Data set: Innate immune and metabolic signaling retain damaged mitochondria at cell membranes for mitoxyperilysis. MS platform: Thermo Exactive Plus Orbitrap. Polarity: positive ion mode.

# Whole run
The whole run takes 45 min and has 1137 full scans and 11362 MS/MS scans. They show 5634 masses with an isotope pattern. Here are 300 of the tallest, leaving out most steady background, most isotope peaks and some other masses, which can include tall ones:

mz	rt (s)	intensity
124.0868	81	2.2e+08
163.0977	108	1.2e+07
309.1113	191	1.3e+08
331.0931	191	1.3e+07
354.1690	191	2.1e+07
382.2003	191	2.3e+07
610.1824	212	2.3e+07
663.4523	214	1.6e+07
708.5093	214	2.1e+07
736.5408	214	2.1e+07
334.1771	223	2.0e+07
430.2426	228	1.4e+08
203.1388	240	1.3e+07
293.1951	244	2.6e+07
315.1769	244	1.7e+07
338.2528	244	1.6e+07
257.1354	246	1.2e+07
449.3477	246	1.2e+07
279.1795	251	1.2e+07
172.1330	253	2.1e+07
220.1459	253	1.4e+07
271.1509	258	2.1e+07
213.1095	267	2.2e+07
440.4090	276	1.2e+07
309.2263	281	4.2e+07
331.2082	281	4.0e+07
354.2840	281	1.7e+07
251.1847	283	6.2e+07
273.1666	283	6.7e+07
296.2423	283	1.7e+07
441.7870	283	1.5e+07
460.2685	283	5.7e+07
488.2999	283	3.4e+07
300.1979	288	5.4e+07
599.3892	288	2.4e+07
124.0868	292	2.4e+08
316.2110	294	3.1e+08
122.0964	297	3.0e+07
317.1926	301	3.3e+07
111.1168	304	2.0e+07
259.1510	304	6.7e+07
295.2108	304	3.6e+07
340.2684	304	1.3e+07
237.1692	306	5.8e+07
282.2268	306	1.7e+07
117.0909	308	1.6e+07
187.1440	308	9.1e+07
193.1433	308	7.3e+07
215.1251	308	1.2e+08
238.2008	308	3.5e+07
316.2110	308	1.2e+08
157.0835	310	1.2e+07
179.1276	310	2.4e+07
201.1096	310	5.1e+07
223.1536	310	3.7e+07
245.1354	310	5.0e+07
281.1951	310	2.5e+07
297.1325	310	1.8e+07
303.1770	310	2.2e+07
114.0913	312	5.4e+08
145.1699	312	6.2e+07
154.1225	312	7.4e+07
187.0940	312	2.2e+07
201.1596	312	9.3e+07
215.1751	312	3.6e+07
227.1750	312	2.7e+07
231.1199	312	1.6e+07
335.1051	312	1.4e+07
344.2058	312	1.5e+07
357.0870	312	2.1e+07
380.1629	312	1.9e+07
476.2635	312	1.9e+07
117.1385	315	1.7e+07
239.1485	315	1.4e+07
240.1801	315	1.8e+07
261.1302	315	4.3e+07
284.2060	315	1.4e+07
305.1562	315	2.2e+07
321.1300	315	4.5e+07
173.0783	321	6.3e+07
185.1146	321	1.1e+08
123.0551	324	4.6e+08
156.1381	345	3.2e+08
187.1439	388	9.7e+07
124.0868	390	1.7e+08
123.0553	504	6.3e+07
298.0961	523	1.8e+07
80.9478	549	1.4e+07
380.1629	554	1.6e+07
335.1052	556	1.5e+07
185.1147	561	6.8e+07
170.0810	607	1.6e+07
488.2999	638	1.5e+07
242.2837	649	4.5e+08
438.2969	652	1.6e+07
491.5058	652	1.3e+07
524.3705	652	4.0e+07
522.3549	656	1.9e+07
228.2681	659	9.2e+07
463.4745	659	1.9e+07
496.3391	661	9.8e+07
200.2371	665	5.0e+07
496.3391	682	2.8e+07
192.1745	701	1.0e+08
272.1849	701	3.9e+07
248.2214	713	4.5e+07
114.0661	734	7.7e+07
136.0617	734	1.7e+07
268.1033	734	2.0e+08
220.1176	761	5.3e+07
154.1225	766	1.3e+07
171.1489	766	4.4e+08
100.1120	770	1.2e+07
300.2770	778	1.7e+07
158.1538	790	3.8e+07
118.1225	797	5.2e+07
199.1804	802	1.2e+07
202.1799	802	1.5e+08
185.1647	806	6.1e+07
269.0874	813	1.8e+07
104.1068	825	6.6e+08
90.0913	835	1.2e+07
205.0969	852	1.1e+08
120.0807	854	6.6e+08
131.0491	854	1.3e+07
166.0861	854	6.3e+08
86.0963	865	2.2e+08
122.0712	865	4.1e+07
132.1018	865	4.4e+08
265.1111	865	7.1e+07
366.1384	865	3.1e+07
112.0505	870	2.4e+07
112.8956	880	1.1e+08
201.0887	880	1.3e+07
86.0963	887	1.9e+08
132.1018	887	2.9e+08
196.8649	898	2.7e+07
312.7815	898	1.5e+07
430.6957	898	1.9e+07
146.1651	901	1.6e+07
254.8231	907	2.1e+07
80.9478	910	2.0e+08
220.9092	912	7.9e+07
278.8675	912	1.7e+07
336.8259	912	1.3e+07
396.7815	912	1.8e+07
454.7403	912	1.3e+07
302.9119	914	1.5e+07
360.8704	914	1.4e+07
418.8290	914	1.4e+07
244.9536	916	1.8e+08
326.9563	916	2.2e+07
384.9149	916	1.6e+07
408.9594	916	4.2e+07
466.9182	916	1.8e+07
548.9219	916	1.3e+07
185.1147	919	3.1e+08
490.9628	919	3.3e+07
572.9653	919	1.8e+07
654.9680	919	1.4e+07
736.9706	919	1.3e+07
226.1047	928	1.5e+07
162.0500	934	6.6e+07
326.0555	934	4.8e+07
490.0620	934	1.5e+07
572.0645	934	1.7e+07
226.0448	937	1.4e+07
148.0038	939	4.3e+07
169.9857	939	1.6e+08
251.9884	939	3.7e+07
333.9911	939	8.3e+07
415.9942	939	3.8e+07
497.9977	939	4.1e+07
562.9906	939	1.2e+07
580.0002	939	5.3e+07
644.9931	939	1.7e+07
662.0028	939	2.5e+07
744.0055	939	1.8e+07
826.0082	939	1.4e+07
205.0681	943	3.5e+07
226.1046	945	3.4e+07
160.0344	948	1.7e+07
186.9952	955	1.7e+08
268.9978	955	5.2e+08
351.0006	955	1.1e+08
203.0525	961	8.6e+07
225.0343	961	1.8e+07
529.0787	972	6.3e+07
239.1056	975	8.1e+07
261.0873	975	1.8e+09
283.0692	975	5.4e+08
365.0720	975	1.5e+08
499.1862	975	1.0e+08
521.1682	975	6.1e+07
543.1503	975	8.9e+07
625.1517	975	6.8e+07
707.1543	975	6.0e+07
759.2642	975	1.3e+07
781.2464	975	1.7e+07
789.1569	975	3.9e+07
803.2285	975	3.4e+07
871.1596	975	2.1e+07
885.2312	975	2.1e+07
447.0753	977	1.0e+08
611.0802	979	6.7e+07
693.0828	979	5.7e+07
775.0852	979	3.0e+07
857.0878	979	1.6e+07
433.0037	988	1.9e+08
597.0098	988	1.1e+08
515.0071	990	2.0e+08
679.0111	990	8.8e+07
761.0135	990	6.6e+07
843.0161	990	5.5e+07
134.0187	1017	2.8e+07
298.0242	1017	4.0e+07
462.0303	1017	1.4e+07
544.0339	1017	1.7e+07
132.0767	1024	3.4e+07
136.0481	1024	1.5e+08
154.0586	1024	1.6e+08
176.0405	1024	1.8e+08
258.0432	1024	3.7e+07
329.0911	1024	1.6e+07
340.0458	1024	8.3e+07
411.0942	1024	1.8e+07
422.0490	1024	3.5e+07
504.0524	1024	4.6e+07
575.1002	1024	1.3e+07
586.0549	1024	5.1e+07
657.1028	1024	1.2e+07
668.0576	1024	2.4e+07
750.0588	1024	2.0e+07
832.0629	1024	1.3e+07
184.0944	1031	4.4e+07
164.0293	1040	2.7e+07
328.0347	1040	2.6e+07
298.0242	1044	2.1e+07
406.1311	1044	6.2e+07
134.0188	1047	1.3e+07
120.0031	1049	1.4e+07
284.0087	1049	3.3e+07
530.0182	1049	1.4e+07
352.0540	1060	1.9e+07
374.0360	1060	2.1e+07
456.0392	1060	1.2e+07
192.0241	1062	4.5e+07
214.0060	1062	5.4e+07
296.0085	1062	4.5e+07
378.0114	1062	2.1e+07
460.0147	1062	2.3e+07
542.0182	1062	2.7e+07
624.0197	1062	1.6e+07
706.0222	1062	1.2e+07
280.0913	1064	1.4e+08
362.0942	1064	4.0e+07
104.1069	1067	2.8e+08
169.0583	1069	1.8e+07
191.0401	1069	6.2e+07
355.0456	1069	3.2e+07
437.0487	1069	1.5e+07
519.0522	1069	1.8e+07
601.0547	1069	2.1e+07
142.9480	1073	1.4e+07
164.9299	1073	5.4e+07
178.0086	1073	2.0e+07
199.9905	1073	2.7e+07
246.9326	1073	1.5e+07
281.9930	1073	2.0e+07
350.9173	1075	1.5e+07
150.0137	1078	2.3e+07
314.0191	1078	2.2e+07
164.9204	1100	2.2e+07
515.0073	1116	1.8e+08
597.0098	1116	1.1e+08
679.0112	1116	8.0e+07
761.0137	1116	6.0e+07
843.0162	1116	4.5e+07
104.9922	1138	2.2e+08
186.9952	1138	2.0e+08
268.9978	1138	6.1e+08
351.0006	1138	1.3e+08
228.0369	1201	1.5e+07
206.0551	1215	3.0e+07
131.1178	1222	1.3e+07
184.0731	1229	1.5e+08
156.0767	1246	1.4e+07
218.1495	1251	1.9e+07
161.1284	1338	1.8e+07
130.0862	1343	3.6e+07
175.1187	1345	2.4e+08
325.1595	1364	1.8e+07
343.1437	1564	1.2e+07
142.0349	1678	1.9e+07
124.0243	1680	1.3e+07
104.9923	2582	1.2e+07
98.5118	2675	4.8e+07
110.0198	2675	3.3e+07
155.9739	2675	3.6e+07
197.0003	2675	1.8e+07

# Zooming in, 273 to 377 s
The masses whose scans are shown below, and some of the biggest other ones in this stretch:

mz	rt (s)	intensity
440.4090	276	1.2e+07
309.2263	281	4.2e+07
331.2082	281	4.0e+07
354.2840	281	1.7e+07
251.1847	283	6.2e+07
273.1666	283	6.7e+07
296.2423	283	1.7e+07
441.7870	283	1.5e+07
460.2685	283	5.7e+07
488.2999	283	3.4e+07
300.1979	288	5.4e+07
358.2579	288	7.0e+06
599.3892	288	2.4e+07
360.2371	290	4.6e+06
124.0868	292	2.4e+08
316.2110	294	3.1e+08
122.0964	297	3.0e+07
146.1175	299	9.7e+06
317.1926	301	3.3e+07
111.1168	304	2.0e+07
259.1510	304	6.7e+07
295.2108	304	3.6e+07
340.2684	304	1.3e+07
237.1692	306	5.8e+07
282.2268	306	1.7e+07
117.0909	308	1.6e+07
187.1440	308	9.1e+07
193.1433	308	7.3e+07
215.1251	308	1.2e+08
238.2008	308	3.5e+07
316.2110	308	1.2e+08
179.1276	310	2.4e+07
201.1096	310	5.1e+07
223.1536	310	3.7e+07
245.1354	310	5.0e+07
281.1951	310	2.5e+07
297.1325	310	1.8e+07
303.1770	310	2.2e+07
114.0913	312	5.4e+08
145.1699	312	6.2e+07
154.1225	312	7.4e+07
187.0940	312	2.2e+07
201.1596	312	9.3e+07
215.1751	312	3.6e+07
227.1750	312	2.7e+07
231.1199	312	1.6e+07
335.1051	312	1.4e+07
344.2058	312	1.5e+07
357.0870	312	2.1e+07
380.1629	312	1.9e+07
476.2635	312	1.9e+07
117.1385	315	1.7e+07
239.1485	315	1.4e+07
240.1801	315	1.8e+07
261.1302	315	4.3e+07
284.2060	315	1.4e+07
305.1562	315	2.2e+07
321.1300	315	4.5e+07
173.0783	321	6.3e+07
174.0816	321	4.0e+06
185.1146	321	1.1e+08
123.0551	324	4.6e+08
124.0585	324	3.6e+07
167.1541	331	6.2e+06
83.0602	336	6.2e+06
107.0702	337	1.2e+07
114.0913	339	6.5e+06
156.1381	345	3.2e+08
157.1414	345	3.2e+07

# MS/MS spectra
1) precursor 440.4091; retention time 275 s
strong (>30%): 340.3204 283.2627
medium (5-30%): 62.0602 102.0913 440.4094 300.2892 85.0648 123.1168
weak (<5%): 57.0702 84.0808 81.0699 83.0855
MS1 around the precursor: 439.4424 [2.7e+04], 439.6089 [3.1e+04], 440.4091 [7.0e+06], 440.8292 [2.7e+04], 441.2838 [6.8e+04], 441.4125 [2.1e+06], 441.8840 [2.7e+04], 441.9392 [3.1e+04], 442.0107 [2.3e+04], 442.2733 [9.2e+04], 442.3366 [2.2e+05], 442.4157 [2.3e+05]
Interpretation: C27H54NO3+; most likely C27H53NO3 as [M+H]+. No structure assigned. (p = 0.98). Class: Fatty Acyls.
Ranked candidates for C27H53NO3 [M+H]+: CCCCCCCCCCCCCCCC(=O)OCCN1C(C)(C)CC(O)CC1(C)C (in silico) 20%; none of these 80%
Fragment ions: m/z 57.0702 C4H9+; m/z 62.0602 C2H8NO+; m/z 84.0808 C5H10N+; m/z 85.0648 C5H9O+; m/z 102.0913 C5H12NO+; m/z 123.1168 C9H15+; m/z 283.2627 C18H35O2+ (C9H19NO lost); m/z 300.2892 C18H38NO2+ (C9H16O lost); m/z 340.3204 C21H42NO2+ (C6H12O lost); m/z 440.4094 C27H54NO3+ precursor

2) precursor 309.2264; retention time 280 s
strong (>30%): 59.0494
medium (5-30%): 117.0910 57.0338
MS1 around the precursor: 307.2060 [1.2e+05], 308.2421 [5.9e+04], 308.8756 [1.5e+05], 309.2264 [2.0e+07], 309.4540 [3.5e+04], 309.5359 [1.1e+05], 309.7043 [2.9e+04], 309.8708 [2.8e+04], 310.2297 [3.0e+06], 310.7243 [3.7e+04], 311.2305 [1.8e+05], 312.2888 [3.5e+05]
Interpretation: C15H33O6+; most likely C15H32O6 as [M+H]+. No structure assigned. (p = 1.00).
Ranked candidates for C15H32O6 [M+H]+: PPG (5), CC(O)COC(C)COC(C)COC(C)COC(C)CO 28%; CC(O)COCC(C)OC(C)COCC(C)OC(C)CO 8%; CC(O)COC(C)COCC(C)OCC(C)OCC(C)O 4%; OCCCOCCCOCCCOCCCOCCCO 3%; none of these 57%
Fragment ions: m/z 57.0338 C3H5O+; m/z 59.0494 C3H7O+; m/z 117.0910 C6H13O2+ (C9H20O4 lost)

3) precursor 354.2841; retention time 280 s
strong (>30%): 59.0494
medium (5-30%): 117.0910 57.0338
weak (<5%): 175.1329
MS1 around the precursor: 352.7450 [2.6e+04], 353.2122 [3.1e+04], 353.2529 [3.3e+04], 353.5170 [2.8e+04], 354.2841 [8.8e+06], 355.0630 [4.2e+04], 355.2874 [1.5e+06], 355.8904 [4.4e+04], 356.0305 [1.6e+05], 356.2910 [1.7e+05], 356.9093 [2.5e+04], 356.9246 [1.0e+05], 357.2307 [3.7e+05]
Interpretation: C17H40NO6+; most likely C17H36O6 as [M+NH4]+. No structure assigned. (p = 0.96). Class: Organooxygen compounds.
Ranked candidates for C17H36O6 [M+NH4]+: CCOCC(C)OCC(C)OCC(C)OCC(C)OCC(C)O 46%; CCOC(C)COC(C)COC(C)COC(C)COC(C)CO 29%; none of these 25%
Fragment ions: m/z 57.0338 C3H5O+; m/z 59.0494 C3H7O+; m/z 117.0910 C6H13O2+

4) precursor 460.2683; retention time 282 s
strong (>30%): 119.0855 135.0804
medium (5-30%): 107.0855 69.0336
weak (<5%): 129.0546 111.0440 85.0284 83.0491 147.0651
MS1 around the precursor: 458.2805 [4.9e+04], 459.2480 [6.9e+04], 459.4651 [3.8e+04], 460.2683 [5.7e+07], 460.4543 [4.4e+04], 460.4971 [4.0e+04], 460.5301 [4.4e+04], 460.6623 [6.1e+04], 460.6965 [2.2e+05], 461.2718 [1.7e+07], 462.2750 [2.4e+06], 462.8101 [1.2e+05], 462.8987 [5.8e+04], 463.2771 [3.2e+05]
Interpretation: The ion is best explained as C26H38NO6+.
Fragment ions: m/z 69.0336 C4H5O+; m/z 107.0855 C8H11+; m/z 119.0855 C9H11+; m/z 129.0546 C6H9O3+; m/z 135.0804 C9H11O+

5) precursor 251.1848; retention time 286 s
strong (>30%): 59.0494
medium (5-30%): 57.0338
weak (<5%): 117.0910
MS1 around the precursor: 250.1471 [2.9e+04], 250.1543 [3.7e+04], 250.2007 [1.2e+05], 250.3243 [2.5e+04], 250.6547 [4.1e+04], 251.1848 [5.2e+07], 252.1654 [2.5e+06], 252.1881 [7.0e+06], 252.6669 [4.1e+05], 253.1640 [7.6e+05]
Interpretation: Tentatively Tetrapropylene glycol, CC(O)COC(C)COC(C)COC(C)CO (C12H26O5, [M+H]+). (p = 0.53). Class: Organooxygen compounds.
Ranked candidates for C12H26O5 [M+H]+: Tetrapropylene glycol, CC(O)COC(C)COC(C)COC(C)CO 53%; CC(O)COCC(C)OC(C)COCC(C)O 7%; 1-[2-[2-(2-hydroxypropoxy)propoxy]propoxy]propan-2-ol, CC(O)COCC(C)OCC(C)OCC(C)O 6%; 3-[3-[3-(3-hydroxypropoxy)propoxy]propoxy]propan-1-ol, OCCCOCCCOCCCOCCCO 4%; none of these 30%
Fragment ions: m/z 57.0338 C3H5O+; m/z 59.0494 C3H7O+ (C9H20O4 lost); m/z 117.0910 C6H13O2+ (C6H14O3 lost)

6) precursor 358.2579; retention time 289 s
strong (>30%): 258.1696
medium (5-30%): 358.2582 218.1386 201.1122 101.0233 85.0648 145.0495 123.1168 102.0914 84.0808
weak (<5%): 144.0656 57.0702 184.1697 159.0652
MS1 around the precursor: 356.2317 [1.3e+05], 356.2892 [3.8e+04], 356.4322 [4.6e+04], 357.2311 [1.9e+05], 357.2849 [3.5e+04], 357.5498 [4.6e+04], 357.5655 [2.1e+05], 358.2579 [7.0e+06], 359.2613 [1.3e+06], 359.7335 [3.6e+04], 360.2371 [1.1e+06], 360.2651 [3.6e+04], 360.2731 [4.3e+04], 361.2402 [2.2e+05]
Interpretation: C19H36NO5+; most likely C19H35NO5 as [M+H]+. No structure assigned. (p = 0.99).
Ranked candidates for C19H35NO5 [M+H]+: CCCCOC(=O)CCC(=O)OCCN1C(C)(C)CC(O)CC1(C)C (in silico) 20%; CC(C)COC(=O)CCC(=O)OCCN1C(C)(C)CC(O)CC1(C)C (in silico) 3%; none of these 77%
Fragment ions: m/z 84.0808 C5H10N+; m/z 85.0648 C5H9O+; m/z 101.0233 C4H5O3+; m/z 102.0914 C5H12NO+; m/z 123.1168 C9H15+; m/z 144.0656 C6H10NO3+; m/z 145.0495 C6H9O4+; m/z 201.1122 C10H17O4+ (C9H19NO lost); m/z 218.1386 C10H20NO4+ (C9H16O lost); m/z 258.1696 C13H24NO4+ (C6H12O lost); m/z 358.2582 C19H36NO5+ precursor

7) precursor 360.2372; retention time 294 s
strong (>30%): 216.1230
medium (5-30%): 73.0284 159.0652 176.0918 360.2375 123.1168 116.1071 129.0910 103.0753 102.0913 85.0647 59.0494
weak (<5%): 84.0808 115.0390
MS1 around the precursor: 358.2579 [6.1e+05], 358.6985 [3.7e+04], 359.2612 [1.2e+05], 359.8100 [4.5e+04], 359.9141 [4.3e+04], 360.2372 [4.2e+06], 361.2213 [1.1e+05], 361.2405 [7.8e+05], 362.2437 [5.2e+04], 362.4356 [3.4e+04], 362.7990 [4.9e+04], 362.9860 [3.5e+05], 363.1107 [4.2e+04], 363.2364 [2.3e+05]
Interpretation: Formula only (level 4): ion C18H34NO6+; adduct uncertain.
Fragment ions: m/z 59.0494 C3H7O+; m/z 73.0284 C3H5O2+; m/z 84.0808 C5H10N+; m/z 85.0647 C5H9O+; m/z 102.0913 C5H12NO+; m/z 103.0753 C5H11O2+; m/z 115.0390 C5H7O3+; m/z 116.1071 C6H14NO+; m/z 123.1168 C9H15+; m/z 129.0910 C7H13O2+; m/z 159.0652 C7H11O4+; m/z 176.0918 C7H14NO4+ (C11H20O2 lost); m/z 216.1230 C10H18NO4+ (C8H16O2 lost); m/z 360.2375 C18H34NO6+ precursor

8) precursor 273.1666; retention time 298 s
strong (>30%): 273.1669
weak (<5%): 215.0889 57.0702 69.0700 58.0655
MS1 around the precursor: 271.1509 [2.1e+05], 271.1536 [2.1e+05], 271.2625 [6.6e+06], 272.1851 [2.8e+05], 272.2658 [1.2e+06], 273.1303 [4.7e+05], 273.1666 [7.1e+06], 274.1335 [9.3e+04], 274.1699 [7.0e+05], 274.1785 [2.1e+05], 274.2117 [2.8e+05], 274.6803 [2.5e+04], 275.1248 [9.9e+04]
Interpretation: This mass peaks at the same time as that of scan 5, and the two masses fit one molecule, C12H26O5, as [M+H]+ there and [M+Na]+ here. So this ion is probably C12H26NaO5+.
Fragment ions: m/z 57.0702 C4H9+; m/z 69.0700 C5H9+; m/z 215.0889 C8H16NaO5+ (C4H10 lost); m/z 273.1669 C12H26NaO5+ precursor

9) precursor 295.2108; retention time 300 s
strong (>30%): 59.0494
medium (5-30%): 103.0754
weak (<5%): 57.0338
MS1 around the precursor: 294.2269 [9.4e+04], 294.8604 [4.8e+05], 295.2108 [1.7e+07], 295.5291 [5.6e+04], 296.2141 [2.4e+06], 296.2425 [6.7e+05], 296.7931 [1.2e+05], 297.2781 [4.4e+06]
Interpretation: C14H31O6+; most likely C14H30O6 as [M+H]+. No structure assigned. (p = 0.99). Class: Organooxygen compounds.
Ranked candidates for C14H30O6 [M+H]+: COCCOCCCOCCCOCCOCCOC (in silico) 8%; CC(O)COCC(C)OCCOC(C)COCC(C)O 6%; CC(O)COC(C)COCCOCC(C)OCC(C)O 5%; OCCCOCCCOCCCOCCOCCCO (in silico) 3%; none of these 78%
Fragment ions: m/z 59.0494 C3H7O+; m/z 103.0754 C5H11O2+ (C9H20O4 lost)

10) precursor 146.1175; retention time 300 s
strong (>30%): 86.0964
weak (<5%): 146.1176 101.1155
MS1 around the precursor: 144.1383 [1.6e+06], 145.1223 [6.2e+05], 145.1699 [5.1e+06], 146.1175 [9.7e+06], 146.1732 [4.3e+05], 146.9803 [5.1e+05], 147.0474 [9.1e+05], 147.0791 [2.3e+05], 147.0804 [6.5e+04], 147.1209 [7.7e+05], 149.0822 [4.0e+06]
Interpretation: The ion is C7H16NO2+. (p = 0.95). Class: Carboxylic acids and derivatives.
Fragment ions: m/z 86.0964 C5H12N+ (C2H4O2 lost); m/z 146.1176 C7H16NO2+ precursor

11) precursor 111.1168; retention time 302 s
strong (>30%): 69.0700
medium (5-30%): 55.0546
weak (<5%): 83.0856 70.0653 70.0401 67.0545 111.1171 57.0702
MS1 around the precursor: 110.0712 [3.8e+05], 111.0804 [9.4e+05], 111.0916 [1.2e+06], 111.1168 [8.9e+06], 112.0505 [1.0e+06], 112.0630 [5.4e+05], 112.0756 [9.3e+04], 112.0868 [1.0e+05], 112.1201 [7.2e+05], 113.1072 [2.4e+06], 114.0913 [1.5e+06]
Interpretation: The ion is C8H15+. Possibly formed in the source. (p = 1.00).
Fragment ions: m/z 55.0546 C4H7+ (C4H8 lost); m/z 69.0700 C5H9+ (C3H6 lost); m/z 83.0856 C6H11+ (C2H4 lost); m/z 111.1171 C8H15+ precursor

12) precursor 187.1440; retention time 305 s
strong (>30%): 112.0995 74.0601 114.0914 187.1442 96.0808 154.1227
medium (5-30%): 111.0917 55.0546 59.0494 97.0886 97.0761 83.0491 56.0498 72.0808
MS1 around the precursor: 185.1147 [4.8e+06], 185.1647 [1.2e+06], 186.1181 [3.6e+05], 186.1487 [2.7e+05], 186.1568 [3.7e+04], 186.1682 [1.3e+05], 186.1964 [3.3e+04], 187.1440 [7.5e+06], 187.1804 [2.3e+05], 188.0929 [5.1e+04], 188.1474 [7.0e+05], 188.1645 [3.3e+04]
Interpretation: C9H19N2O2+; most likely C9H18N2O2 as [M+H]+. No structure assigned. (p = 0.90).
Ranked candidates for C9H18N2O2 [M+H]+: CC1(C)CC(=NO)CC(C)(C)N1O 25%; 5-ethyl-3-hydroxy-2,2,4,4-tetramethyl-1-oxidoimidazol-1-ium, CCC1=[N+]([O-])C(C)(C)N(O)C1(C)C 11%; 3-hydroxy-2,2,4,4,6-pentamethyl-1-oxido-5H-pyrimidin-1-ium, CC1=[N+]([O-])C(C)(C)N(O)C(C)(C)C1 7%; CC1=[N+]([O-])C(C)C(C)N(O)C1(C)C 5%; none of these 52%
Fragment ions: m/z 55.0546 C4H7+ (C5H12N2O2 lost); m/z 56.0498 C3H6N+ (C6H13NO2 lost); m/z 59.0494 C3H7O+ (C6H12N2O lost); m/z 72.0808 C4H10N+ (C5H9NO2 lost); m/z 74.0601 C3H8NO+ (C6H11NO lost); m/z 83.0491 C5H7O+ (C4H12N2O lost); m/z 96.0808 C6H10N+ (C3H9NO2 lost); m/z 97.0761 C5H9N2+ (C4H10O2 lost); m/z 111.0917 C6H11N2+ (C3H8O2 lost); m/z 114.0914 C6H12NO+ (C3H7NO lost); m/z 187.1442 C9H19N2O2+ precursor

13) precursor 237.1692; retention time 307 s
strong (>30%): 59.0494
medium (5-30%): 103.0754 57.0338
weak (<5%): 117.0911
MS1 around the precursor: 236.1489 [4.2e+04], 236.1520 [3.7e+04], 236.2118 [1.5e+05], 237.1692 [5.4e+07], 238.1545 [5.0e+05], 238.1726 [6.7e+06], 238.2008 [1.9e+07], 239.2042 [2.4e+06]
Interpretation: C11H25O5+; most likely C11H24O5 as [M+H]+. No structure assigned. (p = 0.99). Class: Organooxygen compounds.
Fragment ions: m/z 57.0338 C3H5O+; m/z 59.0494 C3H7O+ (C8H18O4 lost); m/z 103.0754 C5H11O2+ (C6H14O3 lost)

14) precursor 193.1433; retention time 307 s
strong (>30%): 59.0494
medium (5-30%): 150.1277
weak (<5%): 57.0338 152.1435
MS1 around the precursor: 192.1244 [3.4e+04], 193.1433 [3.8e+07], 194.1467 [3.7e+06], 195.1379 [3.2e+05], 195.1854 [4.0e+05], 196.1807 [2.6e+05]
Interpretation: C9H21O4+; most likely C9H20O4 as [M+H]+. No structure assigned. (p = 0.98). Class: Organooxygen compounds.
Ranked candidates for C9H20O4 [M+H]+: 2-[2-(2-hydroxypropoxy)propoxy]propan-1-ol, CC(O)COC(C)COC(C)CO 21%; 3-[3-(3-hydroxypropoxy)propoxy]propan-1-ol, OCCCOCCCOCCCO 13%; 1-[2-(2-hydroxypropoxy)propoxy]propan-2-ol, CC(O)COCC(C)OCC(C)O 5%; none of these 61%
Fragment ions: m/z 57.0338 C3H5O+; m/z 59.0494 C3H7O+ (C6H14O3 lost)

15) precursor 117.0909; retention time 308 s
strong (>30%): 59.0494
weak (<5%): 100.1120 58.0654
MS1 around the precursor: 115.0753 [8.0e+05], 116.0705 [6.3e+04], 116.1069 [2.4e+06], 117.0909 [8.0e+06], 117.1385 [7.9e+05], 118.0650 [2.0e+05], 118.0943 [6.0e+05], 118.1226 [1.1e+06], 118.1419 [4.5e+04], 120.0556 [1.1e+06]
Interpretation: The ion is C6H13O2+. (p = 1.00).
Fragment ions: m/z 59.0494 C3H7O+ (C3H6O lost)

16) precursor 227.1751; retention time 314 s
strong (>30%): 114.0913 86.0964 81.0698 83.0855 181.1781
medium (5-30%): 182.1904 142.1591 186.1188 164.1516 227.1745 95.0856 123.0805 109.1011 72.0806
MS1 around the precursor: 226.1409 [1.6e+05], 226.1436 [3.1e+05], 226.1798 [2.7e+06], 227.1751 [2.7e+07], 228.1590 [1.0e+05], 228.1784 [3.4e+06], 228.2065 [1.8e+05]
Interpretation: Tentative composition C12H23N2O2+. (p = 0.77).
Fragment ions: m/z 72.0806 C4H10N+ (C8H13NO2 lost); m/z 81.0698 C6H9+ (C6H14N2O2 lost); m/z 83.0855 C6H11+ (C6H12N2O2 lost); m/z 86.0964 C5H12N+ (C7H11NO2 lost); m/z 95.0856 C7H11+ (C5H12N2O2 lost); m/z 109.1011 C8H13+ (C4H10N2O2 lost); m/z 114.0913 C6H12NO+ (C6H11NO lost); m/z 123.0805 C8H11O+ (C4H12N2O lost); m/z 142.1591 C9H20N+ (C3H3NO2 lost); m/z 227.1745 C12H23N2O2+ precursor

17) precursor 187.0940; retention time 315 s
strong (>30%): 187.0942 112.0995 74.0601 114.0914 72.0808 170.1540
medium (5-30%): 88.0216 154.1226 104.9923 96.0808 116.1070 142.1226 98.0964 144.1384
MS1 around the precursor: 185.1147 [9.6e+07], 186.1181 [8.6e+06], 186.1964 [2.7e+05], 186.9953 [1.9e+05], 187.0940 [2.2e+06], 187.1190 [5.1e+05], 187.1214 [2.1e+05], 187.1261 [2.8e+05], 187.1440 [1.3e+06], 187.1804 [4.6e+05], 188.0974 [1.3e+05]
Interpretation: Tentative composition C8H12N4Na+. This ion alone may not settle the call. The spectrum may be mixed.

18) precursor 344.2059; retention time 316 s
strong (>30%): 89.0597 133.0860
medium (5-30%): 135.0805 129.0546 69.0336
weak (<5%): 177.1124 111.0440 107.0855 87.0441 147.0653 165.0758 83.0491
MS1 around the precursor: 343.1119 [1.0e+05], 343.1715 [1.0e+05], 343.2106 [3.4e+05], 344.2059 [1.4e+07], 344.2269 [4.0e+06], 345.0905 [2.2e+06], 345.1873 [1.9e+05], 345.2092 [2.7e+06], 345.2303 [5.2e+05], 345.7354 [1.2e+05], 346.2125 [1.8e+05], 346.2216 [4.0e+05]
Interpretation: Tentative composition C17H30NO6+. A better scan would help confirm this. (p = 0.85).
Fragment ions: m/z 69.0336 C4H5O+; m/z 89.0597 C4H9O2+; m/z 129.0546 C6H9O3+; m/z 133.0860 C6H13O3+; m/z 135.0805 C9H11O+

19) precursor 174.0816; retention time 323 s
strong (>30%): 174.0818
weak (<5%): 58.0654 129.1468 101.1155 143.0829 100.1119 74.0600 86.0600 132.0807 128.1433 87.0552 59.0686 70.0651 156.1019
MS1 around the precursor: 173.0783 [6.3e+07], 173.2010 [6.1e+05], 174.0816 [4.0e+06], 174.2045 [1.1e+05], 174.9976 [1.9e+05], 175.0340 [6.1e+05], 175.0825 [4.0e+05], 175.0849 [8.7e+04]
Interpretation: Small ions: 100.1119 C6H14N+. No confident formula. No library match.

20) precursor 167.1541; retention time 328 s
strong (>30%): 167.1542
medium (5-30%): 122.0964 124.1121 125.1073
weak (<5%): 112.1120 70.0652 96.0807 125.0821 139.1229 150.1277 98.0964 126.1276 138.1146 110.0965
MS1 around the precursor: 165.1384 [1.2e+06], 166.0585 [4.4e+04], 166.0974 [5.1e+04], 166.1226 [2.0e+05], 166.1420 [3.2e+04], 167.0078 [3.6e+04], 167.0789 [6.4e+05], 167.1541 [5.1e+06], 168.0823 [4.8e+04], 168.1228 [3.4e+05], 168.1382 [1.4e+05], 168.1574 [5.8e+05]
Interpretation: The ion is C10H19N2+. (p = 0.98).
Fragment ions: m/z 70.0652 C4H8N+ (C6H11N lost); m/z 96.0807 C6H10N+ (C4H9N lost); m/z 98.0964 C6H12N+ (C4H7N lost); m/z 112.1120 C7H14N+ (C3H5N lost); m/z 122.0964 C8H12N+ (C2H7N lost); m/z 124.1121 C8H14N+ (C2H5N lost); m/z 125.1073 C7H13N2+ (C3H6 lost); m/z 126.1276 C8H16N+ (C2H3N lost); m/z 139.1229 C8H15N2+ (C2H4 lost); m/z 150.1277 C10H16N+ (NH3 lost); m/z 167.1542 C10H19N2+ precursor

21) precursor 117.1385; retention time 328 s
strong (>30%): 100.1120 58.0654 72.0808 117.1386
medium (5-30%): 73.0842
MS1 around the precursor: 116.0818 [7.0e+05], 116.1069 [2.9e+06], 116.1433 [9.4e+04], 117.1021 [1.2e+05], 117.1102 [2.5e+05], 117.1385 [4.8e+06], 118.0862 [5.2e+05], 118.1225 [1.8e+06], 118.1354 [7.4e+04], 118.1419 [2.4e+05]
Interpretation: C6H17N2+; most likely C6H16N2 as [M+H]+. No structure assigned. (p = 0.98). Class: Organonitrogen compounds.
Fragment ions: m/z 58.0654 C3H8N+ (C3H9N lost); m/z 72.0808 C4H10N+ (C2H7N lost); m/z 100.1120 C6H14N+ (NH3 lost); m/z 117.1386 C6H17N2+ precursor

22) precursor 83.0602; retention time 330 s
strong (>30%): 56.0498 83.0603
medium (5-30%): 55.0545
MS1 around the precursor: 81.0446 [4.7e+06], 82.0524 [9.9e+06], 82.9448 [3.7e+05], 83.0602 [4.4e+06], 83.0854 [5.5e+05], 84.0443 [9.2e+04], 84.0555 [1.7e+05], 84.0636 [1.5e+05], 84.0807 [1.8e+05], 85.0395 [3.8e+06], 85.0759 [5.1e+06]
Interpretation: C4H7N2+; most likely C4H6N2 as [M+H]+. No structure assigned. (p = 0.97).
Ranked candidates for C4H6N2 [M+H]+: Fomepizole, Cc1cn[nH]c1 14%; 4-methylimidazole, Cc1cnc[nH]1 7%; 1-Methylimidazole, Cn1ccnc1 4%; none of these 75%
Fragment ions: m/z 56.0498 C3H6N+ (HCN lost); m/z 83.0603 C4H7N2+ precursor

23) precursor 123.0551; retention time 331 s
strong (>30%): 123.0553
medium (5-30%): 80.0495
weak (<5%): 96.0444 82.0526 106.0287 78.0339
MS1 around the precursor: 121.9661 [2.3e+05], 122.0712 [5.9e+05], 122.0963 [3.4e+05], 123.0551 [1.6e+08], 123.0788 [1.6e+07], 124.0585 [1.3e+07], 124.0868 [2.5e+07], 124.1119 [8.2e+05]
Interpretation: The ion is C6H7N2O+. (p = 1.00). Class: Pyridines and derivatives.
Fragment ions: m/z 78.0339 C5H4N+ (CH3NO lost); m/z 80.0495 C5H6N+ (HNCO lost); m/z 96.0444 C5H6NO+ (HCN lost); m/z 106.0287 C6H4NO+ (NH3 lost); m/z 123.0553 C6H7N2O+ precursor

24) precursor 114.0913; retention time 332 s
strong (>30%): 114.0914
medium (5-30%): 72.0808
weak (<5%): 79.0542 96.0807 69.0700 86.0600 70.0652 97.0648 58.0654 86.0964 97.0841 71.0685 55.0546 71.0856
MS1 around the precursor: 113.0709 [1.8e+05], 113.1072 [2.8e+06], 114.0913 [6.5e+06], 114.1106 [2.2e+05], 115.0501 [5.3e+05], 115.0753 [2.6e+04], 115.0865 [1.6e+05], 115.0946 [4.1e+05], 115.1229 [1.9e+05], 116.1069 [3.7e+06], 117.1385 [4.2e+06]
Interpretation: The ion is C6H12NO+. (p = 1.00).
Fragment ions: m/z 55.0546 C4H7+ (C2H5NO lost); m/z 58.0654 C3H8N+ (C3H4O lost); m/z 69.0700 C5H9+ (CH3NO lost); m/z 70.0652 C4H8N+ (C2H4O lost); m/z 71.0856 C5H11+ (HNCO lost); m/z 72.0808 C4H10N+ (C2H2O lost); m/z 79.0542 C6H7+ (H2O + NH3 lost); m/z 86.0600 C4H8NO+ (C2H4 lost); m/z 86.0964 C5H12N+ (CO lost); m/z 96.0807 C6H10N+ (H2O lost); m/z 97.0648 C6H9O+ (NH3 lost); m/z 114.0914 C6H12NO+ precursor

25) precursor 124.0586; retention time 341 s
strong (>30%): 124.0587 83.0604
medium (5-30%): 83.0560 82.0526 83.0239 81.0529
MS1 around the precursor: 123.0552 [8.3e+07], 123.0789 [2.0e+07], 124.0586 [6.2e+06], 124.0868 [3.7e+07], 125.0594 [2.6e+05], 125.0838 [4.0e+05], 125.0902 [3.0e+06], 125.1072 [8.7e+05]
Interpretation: Likely Nicotinamide, NC(=O)c1cccnc1 (C6H6N2O, [M+H]+). (p = 0.84) Class: Pyridines and derivatives. The selected precursor is its M+1 isotope peak. The spectrum may be mixed.

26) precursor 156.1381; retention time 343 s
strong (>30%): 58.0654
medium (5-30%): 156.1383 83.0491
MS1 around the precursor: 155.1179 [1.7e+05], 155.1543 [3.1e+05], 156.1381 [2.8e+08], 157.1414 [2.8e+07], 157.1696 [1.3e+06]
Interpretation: Likely Triacetonamine, CC1(C)CC(=O)CC(C)(C)N1 (C9H17NO, [M+H]+). (p = 0.86). Class: Piperidines.
Ranked candidates for C9H17NO [M+H]+: Triacetonamine, CC1(C)CC(=O)CC(C)(C)N1 86%; none of these 14%
Fragment ions: m/z 58.0654 C3H8N+ (C6H10O lost); m/z 83.0491 C5H7O+ (C4H11N lost); m/z 156.1383 C9H18NO+ precursor

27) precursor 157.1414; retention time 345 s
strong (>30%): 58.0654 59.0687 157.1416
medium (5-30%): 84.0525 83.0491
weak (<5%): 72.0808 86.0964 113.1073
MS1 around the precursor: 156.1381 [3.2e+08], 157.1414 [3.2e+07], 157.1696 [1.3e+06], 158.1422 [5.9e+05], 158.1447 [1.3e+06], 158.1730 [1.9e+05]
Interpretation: Likely Triacetonamine, CC1(C)CC(=O)CC(C)(C)N1 (C9H17NO, [M+H]+). The selected precursor is its M+1 isotope peak. (p = 0.80)

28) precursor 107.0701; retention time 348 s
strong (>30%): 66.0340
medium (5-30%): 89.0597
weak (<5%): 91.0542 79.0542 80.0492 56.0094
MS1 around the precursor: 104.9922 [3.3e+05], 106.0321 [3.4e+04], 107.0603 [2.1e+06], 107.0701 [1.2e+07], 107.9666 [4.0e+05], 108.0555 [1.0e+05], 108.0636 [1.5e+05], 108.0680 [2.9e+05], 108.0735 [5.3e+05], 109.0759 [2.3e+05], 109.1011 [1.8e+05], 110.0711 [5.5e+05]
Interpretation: The ion is C4H11O3+. Some main peaks are unassigned, so the spectrum may be mixed.

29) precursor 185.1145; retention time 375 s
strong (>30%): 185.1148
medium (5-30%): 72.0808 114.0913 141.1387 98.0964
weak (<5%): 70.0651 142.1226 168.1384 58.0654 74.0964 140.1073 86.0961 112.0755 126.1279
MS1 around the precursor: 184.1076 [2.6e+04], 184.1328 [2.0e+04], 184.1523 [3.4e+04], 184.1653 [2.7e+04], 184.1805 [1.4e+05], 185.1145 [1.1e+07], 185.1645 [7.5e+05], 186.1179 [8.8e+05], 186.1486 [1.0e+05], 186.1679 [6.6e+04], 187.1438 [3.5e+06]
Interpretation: Small ions: 140.1073 C8H14NO+, 114.0913 C6H12NO+, 74.0964 C4H12N+. No confident formula. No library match.

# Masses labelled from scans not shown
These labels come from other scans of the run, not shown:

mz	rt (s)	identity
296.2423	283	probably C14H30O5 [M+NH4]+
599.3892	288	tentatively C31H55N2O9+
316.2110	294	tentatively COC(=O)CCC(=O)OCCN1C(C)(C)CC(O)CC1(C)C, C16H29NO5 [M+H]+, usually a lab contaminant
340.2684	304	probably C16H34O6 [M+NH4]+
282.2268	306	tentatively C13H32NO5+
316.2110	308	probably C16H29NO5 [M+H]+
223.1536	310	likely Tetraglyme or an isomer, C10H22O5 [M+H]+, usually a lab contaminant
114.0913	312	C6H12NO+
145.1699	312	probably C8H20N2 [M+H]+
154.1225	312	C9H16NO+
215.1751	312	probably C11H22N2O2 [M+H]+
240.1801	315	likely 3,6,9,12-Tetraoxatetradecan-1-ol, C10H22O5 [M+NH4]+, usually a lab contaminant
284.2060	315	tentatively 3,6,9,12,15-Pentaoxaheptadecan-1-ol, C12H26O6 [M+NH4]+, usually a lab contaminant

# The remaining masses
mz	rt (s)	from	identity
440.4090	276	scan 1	probably C27H53NO3 [M+H]+
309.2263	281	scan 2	probably C15H32O6 [M+H]+
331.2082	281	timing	probably [M+Na]+ of the molecule that gives 309.2263 (C15H32O6)
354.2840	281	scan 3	probably C17H36O6 [M+NH4]+
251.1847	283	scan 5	tentatively Tetrapropylene glycol, C12H26O5 [M+H]+, usually a lab contaminant
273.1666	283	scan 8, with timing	probably [M+Na]+ of the molecule that gives 251.1847 (tentatively Tetrapropylene glycol), usually a lab contaminant
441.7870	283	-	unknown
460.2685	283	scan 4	C26H38NO6+
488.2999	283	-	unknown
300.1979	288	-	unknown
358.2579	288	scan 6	probably C19H35NO5 [M+H]+
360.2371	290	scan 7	C18H34NO6+
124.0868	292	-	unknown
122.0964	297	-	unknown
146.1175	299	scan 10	C7H16NO2+
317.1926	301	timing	probably [M+Na]+ of the molecule that gives 295.2108 (C14H30O6)
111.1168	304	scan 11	C8H15+
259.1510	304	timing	probably [M+Na]+ of the molecule that gives 237.1692 (C11H24O5)
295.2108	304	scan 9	probably C14H30O6 [M+H]+
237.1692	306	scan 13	probably C11H24O5 [M+H]+
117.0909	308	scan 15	C6H13O2+
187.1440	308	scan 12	probably C9H18N2O2 [M+H]+
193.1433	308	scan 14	probably C9H20O4 [M+H]+
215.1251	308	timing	probably [M+Na]+ of the molecule that gives 193.1433 (C9H20O4)
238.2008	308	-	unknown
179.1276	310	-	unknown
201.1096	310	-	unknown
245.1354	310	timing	probably [M+Na]+ of the molecule that gives 223.1536 (likely Tetraglyme or an isomer), usually a lab contaminant
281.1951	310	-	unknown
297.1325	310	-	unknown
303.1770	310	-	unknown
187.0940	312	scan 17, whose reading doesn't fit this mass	unknown
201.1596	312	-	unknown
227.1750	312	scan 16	tentatively C12H23N2O2+
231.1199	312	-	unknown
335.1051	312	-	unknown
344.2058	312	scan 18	tentatively C17H30NO6+
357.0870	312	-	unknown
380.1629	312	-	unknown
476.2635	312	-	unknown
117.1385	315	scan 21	probably C6H16N2 [M+H]+
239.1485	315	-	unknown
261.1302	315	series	probably a PEG-type polymer or detergent, in a series with steps of C2H4O
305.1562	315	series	probably a PEG-type polymer or detergent, in a series with steps of C2H4O
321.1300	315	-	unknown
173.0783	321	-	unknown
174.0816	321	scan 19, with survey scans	probably an isotope peak of 173.0783
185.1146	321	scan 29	unknown
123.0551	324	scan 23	C6H7N2O+
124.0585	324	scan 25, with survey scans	probably an isotope peak of 123.0551
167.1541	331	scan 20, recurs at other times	C10H19N2+ (perhaps background, or a peak's tail)
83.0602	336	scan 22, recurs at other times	probably C4H6N2 [M+H]+ (perhaps background, or a peak's tail)
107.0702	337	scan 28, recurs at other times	probably C4H11O3+ (the spectrum may be mixed) (perhaps background, or a peak's tail)
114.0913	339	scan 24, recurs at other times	C6H12NO+ (perhaps background, or a peak's tail)
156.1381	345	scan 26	likely Triacetonamine, C9H17NO [M+H]+, usually a lab contaminant
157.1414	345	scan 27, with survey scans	probably an isotope peak of 156.1381

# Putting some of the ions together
- At 281 s, 2 masses probably come from one molecule, C15H32O6: 309.2263 [M+H]+ and 331.2082 [M+Na]+.
- At 283 s, 2 masses probably come from one molecule, tentatively Tetrapropylene glycol (C12H26O5), usually a lab contaminant: 251.1847 [M+H]+ and 273.1666 [M+Na]+.
- At 304 s, 2 masses probably come from one molecule, C14H30O6: 295.2108 [M+H]+ and 317.1926 [M+Na]+.
- At 306 s, 2 masses probably come from one molecule, C11H24O5: 237.1692 [M+H]+ and 259.1510 [M+Na]+.
- At 308 s, 2 masses probably come from one molecule, C9H20O4: 193.1433 [M+H]+ and 215.1251 [M+Na]+.
- At 310 s, 2 masses probably come from one molecule, likely Tetraglyme or an isomer (C10H22O5), usually a lab contaminant: 223.1536 [M+H]+ and 245.1354 [M+Na]+.